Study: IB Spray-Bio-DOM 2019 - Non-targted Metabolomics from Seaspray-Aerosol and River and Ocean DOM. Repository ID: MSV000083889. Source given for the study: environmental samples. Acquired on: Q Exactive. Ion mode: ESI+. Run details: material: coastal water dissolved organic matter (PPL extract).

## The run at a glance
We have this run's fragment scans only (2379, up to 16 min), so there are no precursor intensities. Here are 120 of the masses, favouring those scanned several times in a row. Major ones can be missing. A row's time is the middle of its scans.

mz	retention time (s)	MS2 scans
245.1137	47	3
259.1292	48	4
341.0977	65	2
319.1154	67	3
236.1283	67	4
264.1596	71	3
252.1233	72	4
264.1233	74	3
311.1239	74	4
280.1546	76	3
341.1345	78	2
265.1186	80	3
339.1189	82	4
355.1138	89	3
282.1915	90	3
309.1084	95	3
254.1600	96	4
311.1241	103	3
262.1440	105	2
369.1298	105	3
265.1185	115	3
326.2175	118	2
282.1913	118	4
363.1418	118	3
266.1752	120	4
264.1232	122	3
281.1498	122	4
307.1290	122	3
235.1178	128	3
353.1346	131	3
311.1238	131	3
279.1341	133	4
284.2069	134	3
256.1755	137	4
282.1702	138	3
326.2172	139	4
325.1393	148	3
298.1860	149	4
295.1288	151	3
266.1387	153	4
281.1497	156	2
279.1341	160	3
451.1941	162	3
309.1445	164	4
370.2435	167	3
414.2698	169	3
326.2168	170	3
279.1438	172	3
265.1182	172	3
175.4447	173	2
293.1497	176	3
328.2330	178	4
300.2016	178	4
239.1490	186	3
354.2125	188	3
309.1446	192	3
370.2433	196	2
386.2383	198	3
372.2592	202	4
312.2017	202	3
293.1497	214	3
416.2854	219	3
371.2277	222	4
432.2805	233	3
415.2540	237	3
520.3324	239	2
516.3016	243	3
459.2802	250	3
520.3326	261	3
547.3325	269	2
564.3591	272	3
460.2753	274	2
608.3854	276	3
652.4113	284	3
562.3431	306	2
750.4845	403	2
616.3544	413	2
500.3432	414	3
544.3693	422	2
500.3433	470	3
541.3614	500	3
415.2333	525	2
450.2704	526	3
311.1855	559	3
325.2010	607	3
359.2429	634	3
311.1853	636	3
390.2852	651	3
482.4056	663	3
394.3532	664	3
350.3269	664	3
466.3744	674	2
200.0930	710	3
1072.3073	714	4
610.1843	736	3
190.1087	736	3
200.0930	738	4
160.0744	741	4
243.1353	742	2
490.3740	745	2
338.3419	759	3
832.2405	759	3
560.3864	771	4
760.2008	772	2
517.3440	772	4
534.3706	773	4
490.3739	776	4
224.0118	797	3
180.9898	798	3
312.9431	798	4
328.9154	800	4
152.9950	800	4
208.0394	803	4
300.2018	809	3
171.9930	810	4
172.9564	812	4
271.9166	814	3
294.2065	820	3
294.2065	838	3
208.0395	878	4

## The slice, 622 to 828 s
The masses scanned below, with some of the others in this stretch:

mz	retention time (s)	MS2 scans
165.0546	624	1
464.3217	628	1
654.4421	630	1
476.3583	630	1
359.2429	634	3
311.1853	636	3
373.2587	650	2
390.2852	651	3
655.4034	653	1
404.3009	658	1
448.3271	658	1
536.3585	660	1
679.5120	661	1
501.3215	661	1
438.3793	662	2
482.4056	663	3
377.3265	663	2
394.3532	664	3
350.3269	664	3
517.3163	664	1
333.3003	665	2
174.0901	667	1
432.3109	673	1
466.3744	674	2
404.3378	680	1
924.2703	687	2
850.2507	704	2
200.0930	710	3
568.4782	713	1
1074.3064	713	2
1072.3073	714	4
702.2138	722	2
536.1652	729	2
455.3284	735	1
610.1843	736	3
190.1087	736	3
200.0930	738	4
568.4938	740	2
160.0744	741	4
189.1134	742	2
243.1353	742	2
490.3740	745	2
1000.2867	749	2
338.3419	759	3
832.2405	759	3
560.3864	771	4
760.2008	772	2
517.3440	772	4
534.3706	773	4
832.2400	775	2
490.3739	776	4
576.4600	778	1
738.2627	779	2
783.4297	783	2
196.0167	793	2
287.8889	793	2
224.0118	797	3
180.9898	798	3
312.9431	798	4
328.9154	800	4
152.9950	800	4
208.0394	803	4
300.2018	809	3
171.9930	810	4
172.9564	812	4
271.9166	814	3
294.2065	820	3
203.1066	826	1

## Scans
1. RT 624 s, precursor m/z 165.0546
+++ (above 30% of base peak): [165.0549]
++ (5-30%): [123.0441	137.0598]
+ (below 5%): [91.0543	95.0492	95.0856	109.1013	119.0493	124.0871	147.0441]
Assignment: Composition C9H9O3+; not identified further.
Peaks: m/z 165.0549 C9H9O3+ precursor; m/z 147.0441 C9H7O2+; m/z 137.0598 C8H9O2+; m/z 123.0441 C7H7O2+; m/z 119.0493 C8H7O+; m/z 95.0492 C6H7O+; m/z 91.0543 C7H7+

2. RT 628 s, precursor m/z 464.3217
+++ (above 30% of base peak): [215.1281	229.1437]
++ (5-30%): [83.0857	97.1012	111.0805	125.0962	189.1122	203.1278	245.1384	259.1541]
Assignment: Ion C23H46NO8+, likely [M+NH4]+ of C23H42O8; structure open.
Peaks: m/z 259.1541 C13H23O5+; m/z 245.1384 C12H21O5+; m/z 229.1437 C12H21O4+; m/z 215.1281 C11H19O4+; m/z 203.1278 C10H19O4+; m/z 189.1122 C9H17O4+; m/z 125.0962 C8H13O+; m/z 111.0805 C7H11O+; m/z 97.1012 C7H13+; m/z 83.0857 C6H11+

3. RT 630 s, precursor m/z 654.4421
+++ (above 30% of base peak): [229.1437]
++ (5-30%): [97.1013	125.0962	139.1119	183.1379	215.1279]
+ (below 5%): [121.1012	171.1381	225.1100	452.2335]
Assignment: Ion C32H64NO12+, likely [M+NH4]+ of C32H60O12; structure open.
Peaks: m/z 229.1437 C12H21O4+; m/z 215.1279 C11H19O4+; m/z 183.1379 C11H19O2+; m/z 171.1381 C10H19O2+; m/z 139.1119 C9H15O+; m/z 125.0962 C8H13O+; m/z 97.1013 C7H13+

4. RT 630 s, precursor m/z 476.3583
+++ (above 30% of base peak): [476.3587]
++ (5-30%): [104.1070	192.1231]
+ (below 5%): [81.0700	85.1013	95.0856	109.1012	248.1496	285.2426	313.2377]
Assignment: Ion formula probably C25H50NO7+.
Peaks: m/z 476.3587 C25H50NO7+ precursor; m/z 313.2377 C18H33O4+; m/z 285.2426 C17H33O3+; m/z 248.1496 C11H22NO5+; m/z 192.1231 C8H18NO4+; m/z 109.1012 C8H13+; m/z 104.1070 C5H14NO+; m/z 95.0856 C7H11+; m/z 85.1013 C6H13+; m/z 81.0700 C6H9+

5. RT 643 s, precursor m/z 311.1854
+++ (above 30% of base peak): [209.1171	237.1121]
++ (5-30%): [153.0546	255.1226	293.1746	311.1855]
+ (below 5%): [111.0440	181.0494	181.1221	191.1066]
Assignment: Ion C17H27O5+, likely [M+H]+ of C17H26O5; structure open.
Peaks: m/z 311.1855 C17H27O5+ precursor; m/z 293.1746 C17H25O4+; m/z 255.1226 C13H19O5+; m/z 237.1121 C13H17O4+; m/z 209.1171 C12H17O3+; m/z 191.1066 C12H15O2+; m/z 181.0494 C9H9O4+; m/z 153.0546 C8H9O3+; m/z 111.0440 C6H7O2+

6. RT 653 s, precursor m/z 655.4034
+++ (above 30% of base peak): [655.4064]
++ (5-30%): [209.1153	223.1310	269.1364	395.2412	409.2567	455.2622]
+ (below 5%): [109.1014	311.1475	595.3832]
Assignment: Ion C33H60NaO11+, likely [M+Na]+ of C33H60O11; structure open. Class: Fatty Acyls.
Peaks: m/z 655.4064 C33H60NaO11+ precursor; m/z 595.3832 C31H56NaO9+; m/z 455.2622 C22H40NaO8+; m/z 409.2567 C21H38NaO6+; m/z 395.2412 C20H36NaO6+; m/z 311.1475 C14H24NaO6+; m/z 269.1364 C12H22NaO5+; m/z 223.1310 C11H20NaO3+; m/z 209.1153 C10H18NaO3+; m/z 109.1014 C8H13+

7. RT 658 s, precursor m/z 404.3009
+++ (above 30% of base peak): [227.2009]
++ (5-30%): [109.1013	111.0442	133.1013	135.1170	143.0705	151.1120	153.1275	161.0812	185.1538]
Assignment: Ion C21H42NO6+, likely [M+NH4]+ of C21H38O6; structure open.
Peaks: m/z 227.2009 C14H27O2+; m/z 185.1538 C11H21O2+; m/z 161.0812 C7H13O4+; m/z 153.1275 C10H17O+; m/z 151.1120 C10H15O+; m/z 143.0705 C7H11O3+; m/z 135.1170 C10H15+; m/z 111.0442 C6H7O2+; m/z 109.1013 C8H13+

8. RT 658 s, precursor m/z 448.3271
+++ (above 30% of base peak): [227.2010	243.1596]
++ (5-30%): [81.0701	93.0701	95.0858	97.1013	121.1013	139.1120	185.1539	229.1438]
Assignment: Ion formula probably C23H46NO7+.
Peaks: m/z 243.1596 C13H23O4+; m/z 229.1438 C12H21O4+; m/z 227.2010 C14H27O2+; m/z 185.1539 C11H21O2+; m/z 139.1120 C9H15O+; m/z 121.1013 C9H13+; m/z 97.1013 C7H13+; m/z 95.0858 C7H11+; m/z 93.0701 C7H9+; m/z 81.0701 C6H9+

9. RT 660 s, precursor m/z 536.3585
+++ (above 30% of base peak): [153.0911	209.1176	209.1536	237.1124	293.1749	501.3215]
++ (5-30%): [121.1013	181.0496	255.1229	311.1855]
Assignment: Ion formula probably C30H50NO7+.
Peaks: m/z 501.3215 C30H45O6+; m/z 311.1855 C17H27O5+; m/z 293.1749 C17H25O4+; m/z 255.1229 C13H19O5+; m/z 237.1124 C13H17O4+; m/z 209.1536 C13H21O2+; m/z 209.1176 C12H17O3+; m/z 181.0496 C9H9O4+; m/z 153.0911 C9H13O2+; m/z 121.1013 C9H13+

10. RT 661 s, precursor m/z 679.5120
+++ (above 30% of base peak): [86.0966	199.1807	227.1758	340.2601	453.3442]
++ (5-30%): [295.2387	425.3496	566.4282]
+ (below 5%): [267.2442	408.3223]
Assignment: Composition C36H67N6O6+; not identified further. Class: Carboxylic acids and derivatives.
Peaks: m/z 566.4282 C30H56N5O5+; m/z 453.3442 C24H45N4O4+; m/z 425.3496 C23H45N4O3+; m/z 340.2601 C18H34N3O3+; m/z 295.2387 C17H31N2O2+; m/z 227.1758 C12H23N2O2+; m/z 199.1807 C11H23N2O+; m/z 86.0966 C5H12N+

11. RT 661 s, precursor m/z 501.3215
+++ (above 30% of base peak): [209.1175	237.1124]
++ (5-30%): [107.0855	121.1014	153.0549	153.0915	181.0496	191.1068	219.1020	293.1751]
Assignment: Composition C30H45O6+; not identified further.
Peaks: m/z 293.1751 C17H25O4+; m/z 237.1124 C13H17O4+; m/z 219.1020 C13H15O3+; m/z 209.1175 C12H17O3+; m/z 191.1068 C12H15O2+; m/z 181.0496 C9H9O4+; m/z 153.0915 C9H13O2+; m/z 153.0549 C8H9O3+; m/z 121.1014 C9H13+; m/z 107.0855 C8H11+

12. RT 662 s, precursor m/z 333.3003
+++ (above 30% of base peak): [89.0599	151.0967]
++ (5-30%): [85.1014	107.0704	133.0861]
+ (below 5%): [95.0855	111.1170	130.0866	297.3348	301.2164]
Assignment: [M+H]+ of C19H40O4; a weak lead is 2-[2-(2-tridecoxyethoxy)ethoxy]ethanol, CCCCCCCCCCCCCOCCOCCOCCO or something close to it. Class: Organooxygen compounds.
Peaks: m/z 151.0967 C6H15O4+; m/z 107.0704 C4H11O3+; m/z 85.1014 C6H13+

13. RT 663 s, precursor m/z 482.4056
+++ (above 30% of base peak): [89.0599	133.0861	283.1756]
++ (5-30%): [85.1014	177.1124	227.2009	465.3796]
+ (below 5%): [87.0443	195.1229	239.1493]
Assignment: Ion C25H56NO7+, likely [M+NH4]+ of C25H52O7; structure open.
Possible structures for C25H52O7 [M+NH4]+ (probability): 27% CCCCCCCCCCCCCOCCOCCOCCOCCOCCOCCO; 8% CCCCCCCCCCCC(C)OCCOCCOCCOCCOCCOCCO (in silico); 65% not listed
Peaks: m/z 465.3796 C25H53O7+; m/z 283.1756 C12H27O7+; m/z 227.2009 C14H27O2+; m/z 195.1229 C8H19O5+; m/z 85.1014 C6H13+

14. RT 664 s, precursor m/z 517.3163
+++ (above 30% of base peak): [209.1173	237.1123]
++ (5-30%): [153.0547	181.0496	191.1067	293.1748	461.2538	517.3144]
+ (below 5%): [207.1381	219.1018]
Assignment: Composition C30H45O7+; not identified further.
Peaks: m/z 517.3144 C30H45O7+ precursor; m/z 461.2538 C26H37O7+; m/z 293.1748 C17H25O4+; m/z 237.1123 C13H17O4+; m/z 209.1173 C12H17O3+; m/z 191.1067 C12H15O2+; m/z 181.0496 C9H9O4+; m/z 153.0547 C8H9O3+

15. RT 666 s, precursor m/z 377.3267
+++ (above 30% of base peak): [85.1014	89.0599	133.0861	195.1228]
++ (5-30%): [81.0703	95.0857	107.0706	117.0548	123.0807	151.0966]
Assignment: [M+H]+ of C21H44O5; a weak lead is 2-[2-[2-(2-tridecoxyethoxy)ethoxy]ethoxy]ethanol, CCCCCCCCCCCCCOCCOCCOCCOCCO or something close to it.
Peaks: m/z 195.1228 C8H19O5+; m/z 151.0966 C6H15O4+; m/z 123.0807 C8H11O+; m/z 117.0548 C5H9O3+; m/z 107.0706 C4H11O3+; m/z 95.0857 C7H11+; m/z 85.1014 C6H13+; m/z 81.0703 C6H9+

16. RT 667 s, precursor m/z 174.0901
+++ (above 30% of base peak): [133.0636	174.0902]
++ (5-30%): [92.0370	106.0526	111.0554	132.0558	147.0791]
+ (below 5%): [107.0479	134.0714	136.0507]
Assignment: Small ions: 132.0558 C7H6N3+. No formula scored well. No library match.

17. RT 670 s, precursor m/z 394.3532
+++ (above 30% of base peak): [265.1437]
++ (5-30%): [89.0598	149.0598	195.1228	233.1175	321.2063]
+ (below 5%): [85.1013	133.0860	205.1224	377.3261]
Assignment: Comes out with scan 15, and the two masses fit one molecule, C21H44O5, as [M+H]+ there and [M+NH4]+ here. That would make the ion C21H48NO5+.

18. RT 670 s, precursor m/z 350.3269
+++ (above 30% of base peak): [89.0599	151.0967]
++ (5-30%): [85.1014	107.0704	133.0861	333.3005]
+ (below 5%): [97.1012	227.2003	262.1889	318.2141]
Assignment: Comes out with scan 12, and the two masses fit one molecule, C19H40O4, as [M+H]+ there and [M+NH4]+ here. [M+NH4]+ of C19H40O4; a weak lead is 2-[2-(2-tridecoxyethoxy)ethoxy]ethanol, CCCCCCCCCCCCCOCCOCCOCCO or something close to it.
Peaks: m/z 333.3005 C19H41O4+; m/z 151.0967 C6H15O4+; m/z 107.0704 C4H11O3+; m/z 85.1014 C6H13+

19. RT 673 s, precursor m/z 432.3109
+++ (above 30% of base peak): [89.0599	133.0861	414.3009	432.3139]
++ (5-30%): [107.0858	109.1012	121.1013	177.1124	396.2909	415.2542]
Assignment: Losses from the precursor: H2O to 414.3009, 2 H2O to 396.2909. Small ions: 121.1013 C9H13+, 109.1012 C8H13+, 107.0858 C8H11+, 89.0599 C4H9O2+. Possible markers: 89.0599 (polyethylene glycol unit). No formula scored well. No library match.

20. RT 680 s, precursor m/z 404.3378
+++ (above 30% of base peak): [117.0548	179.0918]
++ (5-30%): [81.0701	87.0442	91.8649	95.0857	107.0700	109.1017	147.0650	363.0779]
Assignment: Tentative formulas, best first: C22H46NO5+, score 0.69. Under C22H46NO5+: peaks explained: 179.0918 C7H15O5+, 147.0650 C6H11O4+, 117.0548 C5H9O3+, 109.1017 C8H13+, 107.0700 C4H11O3+, 95.0857 C7H11+, 87.0442 C4H7O2+, 81.0701 C6H9+. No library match.

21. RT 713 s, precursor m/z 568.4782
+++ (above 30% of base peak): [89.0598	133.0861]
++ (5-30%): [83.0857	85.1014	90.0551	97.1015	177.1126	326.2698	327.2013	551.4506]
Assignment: Composition C30H66NO8+; not identified further.
Peaks: m/z 551.4506 C30H63O8+; m/z 327.2013 C14H31O8+; m/z 97.1015 C7H13+; m/z 85.1014 C6H13+; m/z 83.0857 C6H11+

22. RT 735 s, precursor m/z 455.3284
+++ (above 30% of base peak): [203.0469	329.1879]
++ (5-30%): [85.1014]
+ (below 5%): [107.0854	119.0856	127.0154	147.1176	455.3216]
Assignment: Small ions: 85.1014 C6H13+. Tentative formulas, best first: C26H48O4P+, score 0.42. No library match.

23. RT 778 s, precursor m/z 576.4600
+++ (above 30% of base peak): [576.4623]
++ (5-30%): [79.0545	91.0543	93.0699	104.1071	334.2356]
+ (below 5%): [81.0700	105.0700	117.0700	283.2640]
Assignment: Ion C33H63NNaO5+, likely [M+Na]+ of C33H63NO5; structure open.
Possible structures for C33H63NO5 [M+Na]+ (probability): 10% NAGly 15:0/16:0, CCCCCCCCCCCCCCC(=O)OC(CCCCCCCC)CCCCCCC(=O)NCC(=O)O; 6% Topostin B-553, CCCCCCCCCCCCCC(CC(=O)NCC(=O)O)OC(=O)CCCCCCCCCCCC(C)C; 84% not listed
Peaks: m/z 576.4623 C33H63NNaO5+ precursor; m/z 334.2356 C18H33NNaO3+; m/z 283.2640 C18H35O2+; m/z 117.0700 C9H9+; m/z 105.0700 C8H9+; m/z 104.1071 C5H14NO+; m/z 93.0699 C7H9+; m/z 91.0543 C7H7+; m/z 81.0700 C6H9+; m/z 79.0545 C6H7+

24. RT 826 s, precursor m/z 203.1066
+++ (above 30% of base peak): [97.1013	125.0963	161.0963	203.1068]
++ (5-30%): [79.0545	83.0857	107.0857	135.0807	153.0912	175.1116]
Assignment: Composition C13H15O2+; not identified further.

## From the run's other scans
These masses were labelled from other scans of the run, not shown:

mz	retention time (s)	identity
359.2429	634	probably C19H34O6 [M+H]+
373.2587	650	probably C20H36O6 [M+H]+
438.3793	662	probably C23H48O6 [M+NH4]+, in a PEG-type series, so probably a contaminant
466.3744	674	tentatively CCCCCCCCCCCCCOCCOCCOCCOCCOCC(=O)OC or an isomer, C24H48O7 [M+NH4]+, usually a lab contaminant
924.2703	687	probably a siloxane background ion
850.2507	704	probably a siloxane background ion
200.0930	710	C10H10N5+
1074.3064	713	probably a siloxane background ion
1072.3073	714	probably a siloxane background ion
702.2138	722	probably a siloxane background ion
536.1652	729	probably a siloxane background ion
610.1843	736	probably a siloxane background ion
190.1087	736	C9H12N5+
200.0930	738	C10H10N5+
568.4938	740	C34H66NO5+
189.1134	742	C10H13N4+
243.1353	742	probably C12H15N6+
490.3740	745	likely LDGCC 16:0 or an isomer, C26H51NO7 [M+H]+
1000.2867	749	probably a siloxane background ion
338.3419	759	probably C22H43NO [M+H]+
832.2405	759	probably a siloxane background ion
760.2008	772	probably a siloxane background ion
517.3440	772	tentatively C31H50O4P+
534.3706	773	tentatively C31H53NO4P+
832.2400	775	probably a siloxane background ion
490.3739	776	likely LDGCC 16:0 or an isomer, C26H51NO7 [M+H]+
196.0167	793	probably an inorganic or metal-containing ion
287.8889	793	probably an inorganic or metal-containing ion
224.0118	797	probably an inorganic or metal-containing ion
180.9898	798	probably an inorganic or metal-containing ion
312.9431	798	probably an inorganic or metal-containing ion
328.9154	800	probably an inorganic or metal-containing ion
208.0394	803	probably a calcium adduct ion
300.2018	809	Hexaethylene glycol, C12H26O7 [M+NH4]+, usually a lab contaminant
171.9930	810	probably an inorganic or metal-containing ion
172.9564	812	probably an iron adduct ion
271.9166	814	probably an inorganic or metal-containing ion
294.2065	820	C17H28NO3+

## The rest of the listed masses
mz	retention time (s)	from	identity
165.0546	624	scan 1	C9H9O3+
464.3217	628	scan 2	probably C23H42O8 [M+NH4]+, in a PEG-type series, so probably a contaminant
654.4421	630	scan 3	probably C32H60O12 [M+NH4]+
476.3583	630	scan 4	tentatively C25H50NO7+
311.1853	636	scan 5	probably C17H26O5 [M+H]+
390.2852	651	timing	probably [M+NH4]+ of the molecule that gives 373.2587 (C20H36O6)
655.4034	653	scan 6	probably C33H60O11 [M+Na]+
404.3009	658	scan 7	probably C21H38O6 [M+NH4]+
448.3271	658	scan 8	tentatively C23H46NO7+
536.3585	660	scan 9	tentatively C30H50NO7+
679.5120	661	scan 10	C36H67N6O6+
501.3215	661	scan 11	C30H45O6+
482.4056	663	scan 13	probably C25H52O7 [M+NH4]+, in a PEG-type series, so probably a contaminant
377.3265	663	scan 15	tentatively 2-[2-[2-(2-tridecoxyethoxy)ethoxy]ethoxy]ethanol or an isomer, C21H44O5 [M+H]+, usually a lab contaminant
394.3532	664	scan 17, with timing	probably [M+NH4]+ of the molecule that gives 377.3265 (C21H44O5), usually a lab contaminant
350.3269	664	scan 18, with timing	probably [M+NH4]+ of the molecule that gives 333.3003 (tentatively 2-[2-(2-tridecoxyethoxy)ethoxy]ethanol or an isomer), usually a lab contaminant
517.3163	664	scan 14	C30H45O7+
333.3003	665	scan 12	tentatively 2-[2-(2-tridecoxyethoxy)ethoxy]ethanol or an isomer, C19H40O4 [M+H]+, usually a lab contaminant
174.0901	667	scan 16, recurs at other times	unknown (perhaps background, or a peak's tail)
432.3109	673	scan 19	unknown
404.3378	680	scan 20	unknown
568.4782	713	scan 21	C30H66NO8+, in a PEG-type series, so probably a contaminant
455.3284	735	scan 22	unknown
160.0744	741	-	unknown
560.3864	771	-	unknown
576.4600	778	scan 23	probably C33H63NO5 [M+Na]+
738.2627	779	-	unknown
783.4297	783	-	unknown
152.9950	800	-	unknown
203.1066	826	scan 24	probably C13H15O2+

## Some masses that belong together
- At 650 s, 2 masses probably come from one molecule, C20H36O6: 373.2587 [M+H]+ and 390.2852 [M+NH4]+.
- At 663 s, 2 masses probably come from one molecule, tentatively 2-[2-[2-(2-tridecoxyethoxy)ethoxy]ethoxy]ethanol or an isomer (C21H44O5), usually a lab contaminant: 377.3265 [M+H]+ and 394.3532 [M+NH4]+.
- At 665 s, 2 masses probably come from one molecule, tentatively 2-[2-(2-tridecoxyethoxy)ethoxy]ethanol or an isomer (C19H40O4), usually a lab contaminant: 333.3003 [M+H]+ and 350.3269 [M+NH4]+.